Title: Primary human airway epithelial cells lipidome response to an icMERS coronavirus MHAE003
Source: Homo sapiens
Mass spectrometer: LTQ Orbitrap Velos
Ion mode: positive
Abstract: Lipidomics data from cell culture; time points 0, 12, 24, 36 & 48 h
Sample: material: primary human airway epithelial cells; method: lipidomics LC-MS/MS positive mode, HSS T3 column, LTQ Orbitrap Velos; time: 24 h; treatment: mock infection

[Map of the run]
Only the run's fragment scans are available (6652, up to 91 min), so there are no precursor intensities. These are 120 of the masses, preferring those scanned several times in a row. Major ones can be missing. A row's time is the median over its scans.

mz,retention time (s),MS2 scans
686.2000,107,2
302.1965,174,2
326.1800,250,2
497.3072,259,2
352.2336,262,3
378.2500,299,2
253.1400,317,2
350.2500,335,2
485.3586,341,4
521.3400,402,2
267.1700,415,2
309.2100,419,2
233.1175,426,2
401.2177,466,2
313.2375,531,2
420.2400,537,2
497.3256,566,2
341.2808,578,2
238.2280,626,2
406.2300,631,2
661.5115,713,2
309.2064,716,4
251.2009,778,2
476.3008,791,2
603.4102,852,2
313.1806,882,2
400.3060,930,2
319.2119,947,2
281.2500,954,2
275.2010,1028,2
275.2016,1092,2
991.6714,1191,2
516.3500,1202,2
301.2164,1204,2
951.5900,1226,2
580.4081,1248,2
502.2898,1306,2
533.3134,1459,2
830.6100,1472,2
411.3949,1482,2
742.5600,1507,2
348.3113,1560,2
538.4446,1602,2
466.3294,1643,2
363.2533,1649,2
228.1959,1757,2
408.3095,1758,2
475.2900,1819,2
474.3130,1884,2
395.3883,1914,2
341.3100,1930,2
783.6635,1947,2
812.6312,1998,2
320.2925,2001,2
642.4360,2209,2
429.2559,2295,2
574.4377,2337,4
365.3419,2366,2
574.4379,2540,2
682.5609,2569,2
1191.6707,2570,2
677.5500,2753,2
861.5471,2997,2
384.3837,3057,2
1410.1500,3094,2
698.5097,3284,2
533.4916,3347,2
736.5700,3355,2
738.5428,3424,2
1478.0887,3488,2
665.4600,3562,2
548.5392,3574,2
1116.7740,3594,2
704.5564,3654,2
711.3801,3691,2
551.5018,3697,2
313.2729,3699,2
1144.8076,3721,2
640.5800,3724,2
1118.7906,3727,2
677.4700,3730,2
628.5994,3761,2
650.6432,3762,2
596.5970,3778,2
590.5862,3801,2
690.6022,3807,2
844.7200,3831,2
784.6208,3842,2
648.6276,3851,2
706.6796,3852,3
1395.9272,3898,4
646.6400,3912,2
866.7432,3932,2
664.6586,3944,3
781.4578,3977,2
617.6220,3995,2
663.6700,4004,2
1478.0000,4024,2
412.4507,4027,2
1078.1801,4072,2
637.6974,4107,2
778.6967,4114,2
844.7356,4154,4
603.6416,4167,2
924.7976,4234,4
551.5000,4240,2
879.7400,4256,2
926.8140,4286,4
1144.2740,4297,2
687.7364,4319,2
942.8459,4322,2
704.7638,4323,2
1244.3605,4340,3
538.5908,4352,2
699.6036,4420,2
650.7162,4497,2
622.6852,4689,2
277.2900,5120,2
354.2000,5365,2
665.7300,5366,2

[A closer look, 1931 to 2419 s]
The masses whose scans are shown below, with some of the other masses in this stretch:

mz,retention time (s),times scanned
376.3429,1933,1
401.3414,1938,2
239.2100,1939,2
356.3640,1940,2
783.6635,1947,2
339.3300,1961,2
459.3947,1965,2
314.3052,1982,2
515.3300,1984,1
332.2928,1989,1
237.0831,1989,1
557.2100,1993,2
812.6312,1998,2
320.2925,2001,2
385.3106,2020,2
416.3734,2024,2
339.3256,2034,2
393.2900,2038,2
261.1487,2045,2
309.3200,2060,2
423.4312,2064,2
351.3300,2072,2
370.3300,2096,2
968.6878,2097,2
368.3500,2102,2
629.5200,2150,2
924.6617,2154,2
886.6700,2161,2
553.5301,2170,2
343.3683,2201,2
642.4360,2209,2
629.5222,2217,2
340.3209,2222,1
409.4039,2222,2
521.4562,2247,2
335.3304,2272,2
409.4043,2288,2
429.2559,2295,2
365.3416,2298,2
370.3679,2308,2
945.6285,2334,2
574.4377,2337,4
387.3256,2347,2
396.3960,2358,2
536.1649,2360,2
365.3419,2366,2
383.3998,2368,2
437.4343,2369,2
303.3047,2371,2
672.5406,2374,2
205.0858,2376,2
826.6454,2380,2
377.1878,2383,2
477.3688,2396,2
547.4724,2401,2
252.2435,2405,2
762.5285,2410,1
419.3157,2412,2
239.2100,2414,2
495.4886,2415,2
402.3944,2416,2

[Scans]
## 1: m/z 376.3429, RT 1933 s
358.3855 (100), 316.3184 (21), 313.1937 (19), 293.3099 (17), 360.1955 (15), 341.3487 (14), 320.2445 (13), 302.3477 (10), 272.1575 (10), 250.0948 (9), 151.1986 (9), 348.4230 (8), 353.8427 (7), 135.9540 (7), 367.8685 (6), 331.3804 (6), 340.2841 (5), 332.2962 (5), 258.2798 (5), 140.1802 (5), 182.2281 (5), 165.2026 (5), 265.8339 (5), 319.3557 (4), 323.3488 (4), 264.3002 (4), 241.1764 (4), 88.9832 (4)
Best ion formula, uncertain: C21H46NO4+. Another ion of the same compound would help confirm this.

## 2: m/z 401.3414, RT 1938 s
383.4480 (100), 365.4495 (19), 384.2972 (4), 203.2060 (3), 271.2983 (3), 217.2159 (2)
Ion formula C27H45O2+; adduct and structure open. This scan alone may not settle the call. Some main peaks are unassigned, so the spectrum may be mixed.

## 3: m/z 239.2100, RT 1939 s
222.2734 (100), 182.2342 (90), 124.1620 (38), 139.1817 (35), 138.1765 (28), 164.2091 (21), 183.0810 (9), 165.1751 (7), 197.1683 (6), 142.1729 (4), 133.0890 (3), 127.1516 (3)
Ion formula C14H27N2O+; adduct and structure open. This scan alone may not settle the call. Some main peaks are unassigned, so the spectrum may be mixed.

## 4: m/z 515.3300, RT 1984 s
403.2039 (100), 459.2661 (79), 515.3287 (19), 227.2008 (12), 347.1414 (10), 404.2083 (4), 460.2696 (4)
Likely formula C31H47O4P ([M+H]+, ion C31H48O4P+). This scan alone may not settle the call. Confidence 0.76.
Assigned peaks: 347.1414 = C19H24O4P+ (loss of C12H24); 403.2039 = C23H32O4P+ (loss of C8H16); 459.2661 = C27H40O4P+ (loss of C4H8); 515.3287 = precursor

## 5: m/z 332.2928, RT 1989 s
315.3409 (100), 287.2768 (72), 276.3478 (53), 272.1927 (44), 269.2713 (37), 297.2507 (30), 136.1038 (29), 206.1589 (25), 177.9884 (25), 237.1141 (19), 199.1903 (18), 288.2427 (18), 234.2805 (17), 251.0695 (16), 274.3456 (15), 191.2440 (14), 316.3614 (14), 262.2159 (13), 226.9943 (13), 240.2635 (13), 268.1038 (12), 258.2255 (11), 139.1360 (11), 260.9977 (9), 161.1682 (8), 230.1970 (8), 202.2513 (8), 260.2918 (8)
Best ion formula, uncertain: C20H39NNaO+. Another ion of the same compound would help confirm this.

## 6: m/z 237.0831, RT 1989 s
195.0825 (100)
Likely inorganic or metal-containing ion. This scan alone may not settle the call. Confidence 0.91.

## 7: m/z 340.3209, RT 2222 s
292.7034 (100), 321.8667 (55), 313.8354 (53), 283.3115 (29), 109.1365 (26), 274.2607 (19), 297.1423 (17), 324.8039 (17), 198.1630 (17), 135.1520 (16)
Best ion formula, uncertain: C21H42NO2+. Some main peaks are unassigned, so the spectrum may be mixed.

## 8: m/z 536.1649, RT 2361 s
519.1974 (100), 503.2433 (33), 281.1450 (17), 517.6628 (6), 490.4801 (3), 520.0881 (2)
Likely siloxane background ion. This scan alone may not settle the call. Confidence 0.93.

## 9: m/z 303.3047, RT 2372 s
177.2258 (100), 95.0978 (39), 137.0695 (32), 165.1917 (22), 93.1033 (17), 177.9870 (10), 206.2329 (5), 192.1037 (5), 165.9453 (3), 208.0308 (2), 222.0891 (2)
Ion formula C22H39+; adduct and structure open. This scan alone may not settle the call. Some main peaks are unassigned, so the spectrum may be mixed.

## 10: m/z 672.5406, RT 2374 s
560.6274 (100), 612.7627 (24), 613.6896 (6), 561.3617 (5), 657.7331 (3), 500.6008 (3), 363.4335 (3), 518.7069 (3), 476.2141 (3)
Likely inorganic or metal-containing ion. Confidence 0.80.

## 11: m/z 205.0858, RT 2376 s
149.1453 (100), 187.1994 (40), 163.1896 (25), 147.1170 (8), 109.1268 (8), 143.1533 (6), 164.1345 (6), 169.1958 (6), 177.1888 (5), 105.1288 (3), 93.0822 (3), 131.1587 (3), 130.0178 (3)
Ion formula C12H13O3+; adduct and structure open. This scan alone may not settle the call. Some main peaks are unassigned, so the spectrum may be mixed.

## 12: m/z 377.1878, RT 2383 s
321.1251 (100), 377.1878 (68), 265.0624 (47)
Best ion formula, uncertain: C21H30O4P+. Confidence 0.65. Class: Organic phosphoric acids and derivatives.
Structure candidates for C21H29O4P [M+H]+, most likely first: 0.13 bis(4-tert-butylphenyl) methyl phosphate, COP(=O)(Oc1ccc(C(C)(C)C)cc1)Oc1ccc(C(C)(C)C)cc1; 0.04 bis(2-tert-butylphenyl) methyl phosphate, COP(=O)(Oc1ccccc1C(C)(C)C)Oc1ccccc1C(C)(C)C; 0.83 none of these
Assigned peaks: 265.0624 = C13H14O4P+ (loss of C8H16); 321.1251 = C17H22O4P+ (loss of C4H8); 377.1878 = precursor

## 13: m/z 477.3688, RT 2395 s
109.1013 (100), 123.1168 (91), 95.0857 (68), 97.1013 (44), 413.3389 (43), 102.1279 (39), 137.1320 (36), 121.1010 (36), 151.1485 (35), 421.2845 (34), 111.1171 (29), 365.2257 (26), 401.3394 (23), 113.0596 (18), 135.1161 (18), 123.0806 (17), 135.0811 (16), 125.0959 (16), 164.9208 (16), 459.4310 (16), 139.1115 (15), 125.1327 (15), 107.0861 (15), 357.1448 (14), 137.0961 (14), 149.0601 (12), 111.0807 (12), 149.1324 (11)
Ranked ion formulas (unconfirmed): C28H49N2O4+, score 0.54. If right, neutral C28H48N2O4, [M+H]+. If C28H49N2O4+: peaks explained: 151.1485 C11H19+, 149.1324 C11H17+, 149.0601 C9H9O2+, 139.1115 C9H15O+, 137.1320 C10H17+, 137.0961 C9H13O+, 135.1161 C10H15+, 135.0811 C9H11O+, 125.1327 C9H17+, 125.0959 C8H13O+, 123.1168 C9H15+, 123.0806 C8H11O+, 121.1010 C9H13+, 113.0596 C6H9O2+, 111.1171 C8H15+, 111.0807 C7H11O+, 109.1013 C8H13+, 107.0861 C8H11+, 102.1279 C6H16N+, 97.1013 C7H13+, 95.0857 C7H11+. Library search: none.

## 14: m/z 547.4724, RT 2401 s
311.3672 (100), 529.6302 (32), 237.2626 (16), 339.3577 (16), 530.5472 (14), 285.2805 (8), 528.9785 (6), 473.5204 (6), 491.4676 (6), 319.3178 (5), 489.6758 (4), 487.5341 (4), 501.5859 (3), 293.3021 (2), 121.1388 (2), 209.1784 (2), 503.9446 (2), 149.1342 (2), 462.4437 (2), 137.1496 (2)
Best ion formula, uncertain: C35H63O4+. Confidence 0.57.
Assigned peaks: 285.2805 = C18H37O2+; 311.3672 = C22H47+

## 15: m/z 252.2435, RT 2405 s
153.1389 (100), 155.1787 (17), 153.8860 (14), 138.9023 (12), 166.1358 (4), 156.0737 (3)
Best ion formula, uncertain: C15H30N3+. Confidence 0.51.
Assigned peaks: 153.1389 = C9H17N2+ (loss of C6H13N); 155.1787 = C11H23+ (loss of C4H7N3)

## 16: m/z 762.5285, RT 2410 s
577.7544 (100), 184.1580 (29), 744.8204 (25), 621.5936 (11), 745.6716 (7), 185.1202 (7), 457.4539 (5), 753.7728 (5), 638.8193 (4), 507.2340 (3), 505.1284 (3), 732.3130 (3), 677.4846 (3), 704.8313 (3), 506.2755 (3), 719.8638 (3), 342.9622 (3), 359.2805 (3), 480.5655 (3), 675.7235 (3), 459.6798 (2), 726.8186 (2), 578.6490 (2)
Best ion formula, uncertain: C40H77NO10P+. This scan alone may not settle the call. Some main peaks are unassigned, so the spectrum may be mixed.

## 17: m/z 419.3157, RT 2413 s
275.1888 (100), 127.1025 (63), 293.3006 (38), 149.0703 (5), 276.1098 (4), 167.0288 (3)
Best ion formula, uncertain: C26H43O4+. This scan alone may not settle the call. Some main peaks are unassigned, so the spectrum may be mixed.

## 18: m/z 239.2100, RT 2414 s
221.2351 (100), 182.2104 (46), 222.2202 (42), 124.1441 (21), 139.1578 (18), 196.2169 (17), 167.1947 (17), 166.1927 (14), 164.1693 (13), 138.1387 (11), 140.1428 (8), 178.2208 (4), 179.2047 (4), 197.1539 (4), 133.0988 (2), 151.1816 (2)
Ion formula C14H27N2O+; adduct and structure open. This scan alone may not settle the call. Some main peaks are unassigned, so the spectrum may be mixed.

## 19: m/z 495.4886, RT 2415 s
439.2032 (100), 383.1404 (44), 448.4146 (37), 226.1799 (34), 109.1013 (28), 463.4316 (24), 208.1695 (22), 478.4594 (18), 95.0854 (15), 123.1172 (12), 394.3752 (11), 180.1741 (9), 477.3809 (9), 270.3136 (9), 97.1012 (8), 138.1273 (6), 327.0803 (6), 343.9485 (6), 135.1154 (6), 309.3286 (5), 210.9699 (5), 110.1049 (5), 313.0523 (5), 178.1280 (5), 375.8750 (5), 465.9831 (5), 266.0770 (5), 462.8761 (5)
Ion formula C31H63N2O2+; adduct and structure open. This scan alone may not settle the call.

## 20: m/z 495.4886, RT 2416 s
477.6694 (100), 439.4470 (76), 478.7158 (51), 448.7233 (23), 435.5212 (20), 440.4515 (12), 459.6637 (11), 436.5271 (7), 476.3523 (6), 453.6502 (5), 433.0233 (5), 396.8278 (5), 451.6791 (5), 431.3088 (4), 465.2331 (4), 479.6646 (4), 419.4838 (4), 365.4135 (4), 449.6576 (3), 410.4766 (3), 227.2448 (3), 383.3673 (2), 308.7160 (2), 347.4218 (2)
Ion formula C31H63N2O2+; adduct and structure open. This scan alone may not settle the call.

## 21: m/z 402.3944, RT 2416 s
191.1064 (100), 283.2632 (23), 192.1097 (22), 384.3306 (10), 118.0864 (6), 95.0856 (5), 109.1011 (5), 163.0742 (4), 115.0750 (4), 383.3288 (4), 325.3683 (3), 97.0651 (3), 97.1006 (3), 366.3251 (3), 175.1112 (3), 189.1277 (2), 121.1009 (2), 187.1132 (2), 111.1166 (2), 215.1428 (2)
Best ion formula, uncertain: C24H52NO3+. This scan alone may not settle the call.

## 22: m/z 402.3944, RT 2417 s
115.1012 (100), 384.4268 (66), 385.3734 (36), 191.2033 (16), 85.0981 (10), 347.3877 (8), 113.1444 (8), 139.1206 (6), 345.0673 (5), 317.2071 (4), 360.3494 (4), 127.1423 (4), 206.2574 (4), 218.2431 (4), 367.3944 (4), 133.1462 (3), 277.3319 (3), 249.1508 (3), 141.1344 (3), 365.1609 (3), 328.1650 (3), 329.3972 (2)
Best ion formula, uncertain: C24H52NO3+. This scan alone may not settle the call. Some main peaks are unassigned, so the spectrum may be mixed.

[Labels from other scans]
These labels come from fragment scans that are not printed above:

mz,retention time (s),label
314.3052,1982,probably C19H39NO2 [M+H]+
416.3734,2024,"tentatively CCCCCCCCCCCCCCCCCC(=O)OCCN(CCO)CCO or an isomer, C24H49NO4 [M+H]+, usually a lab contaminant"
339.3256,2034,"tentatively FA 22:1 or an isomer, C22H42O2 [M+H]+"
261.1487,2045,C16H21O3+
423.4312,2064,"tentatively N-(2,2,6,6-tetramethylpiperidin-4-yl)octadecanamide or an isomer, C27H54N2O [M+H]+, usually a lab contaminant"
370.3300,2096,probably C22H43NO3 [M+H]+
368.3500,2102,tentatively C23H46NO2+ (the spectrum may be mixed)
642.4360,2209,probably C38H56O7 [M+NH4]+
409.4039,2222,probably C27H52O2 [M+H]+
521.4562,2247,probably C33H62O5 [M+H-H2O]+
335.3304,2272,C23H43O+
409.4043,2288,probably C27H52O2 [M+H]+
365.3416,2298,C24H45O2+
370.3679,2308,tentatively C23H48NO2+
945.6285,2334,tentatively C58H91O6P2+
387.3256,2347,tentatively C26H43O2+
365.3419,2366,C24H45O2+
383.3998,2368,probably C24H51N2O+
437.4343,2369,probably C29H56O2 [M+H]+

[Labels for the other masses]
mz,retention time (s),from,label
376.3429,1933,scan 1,tentatively C21H46NO4+
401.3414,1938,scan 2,probably C27H45O2+ (the spectrum may be mixed)
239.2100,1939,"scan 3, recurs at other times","probably C14H27N2O+ (the spectrum may be mixed) (perhaps background, or a peak's tail)"
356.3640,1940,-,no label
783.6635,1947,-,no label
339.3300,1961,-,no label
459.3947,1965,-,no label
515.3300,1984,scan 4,probably C31H47O4P [M+H]+
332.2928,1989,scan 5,tentatively C20H39NNaO+
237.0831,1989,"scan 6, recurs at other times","probably an inorganic or metal-containing ion (perhaps background, or a peak's tail)"
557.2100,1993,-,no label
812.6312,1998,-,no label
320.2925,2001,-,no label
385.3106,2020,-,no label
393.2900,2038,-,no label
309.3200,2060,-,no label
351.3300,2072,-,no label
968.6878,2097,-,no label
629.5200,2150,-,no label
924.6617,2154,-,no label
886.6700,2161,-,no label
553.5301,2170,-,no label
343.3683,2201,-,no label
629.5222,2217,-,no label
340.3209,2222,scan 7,tentatively C21H42NO2+ (the spectrum may be mixed)
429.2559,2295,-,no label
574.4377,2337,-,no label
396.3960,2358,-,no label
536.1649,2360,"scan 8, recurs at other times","probably a siloxane background ion (perhaps background, or a peak's tail)"
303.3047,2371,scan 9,probably C22H39+ (the spectrum may be mixed)
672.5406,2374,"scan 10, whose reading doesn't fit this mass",no label
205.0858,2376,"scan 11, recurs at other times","probably C12H13O3+ (the spectrum may be mixed) (perhaps background, or a peak's tail)"
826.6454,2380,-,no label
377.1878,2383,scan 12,tentatively C21H30O4P+
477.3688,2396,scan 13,no label
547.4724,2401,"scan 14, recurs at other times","tentatively C35H63O4+ (perhaps background, or a peak's tail)"
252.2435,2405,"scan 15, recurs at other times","tentatively C15H30N3+ (perhaps background, or a peak's tail)"
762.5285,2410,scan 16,tentatively C40H77NO10P+ (the spectrum may be mixed)
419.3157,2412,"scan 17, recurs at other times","tentatively C26H43O4+ (the spectrum may be mixed) (perhaps background, or a peak's tail)"
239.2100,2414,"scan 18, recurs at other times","probably C14H27N2O+ (the spectrum may be mixed) (perhaps background, or a peak's tail)"
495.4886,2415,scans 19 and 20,probably C31H63N2O2+
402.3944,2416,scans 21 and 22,tentatively C24H52NO3+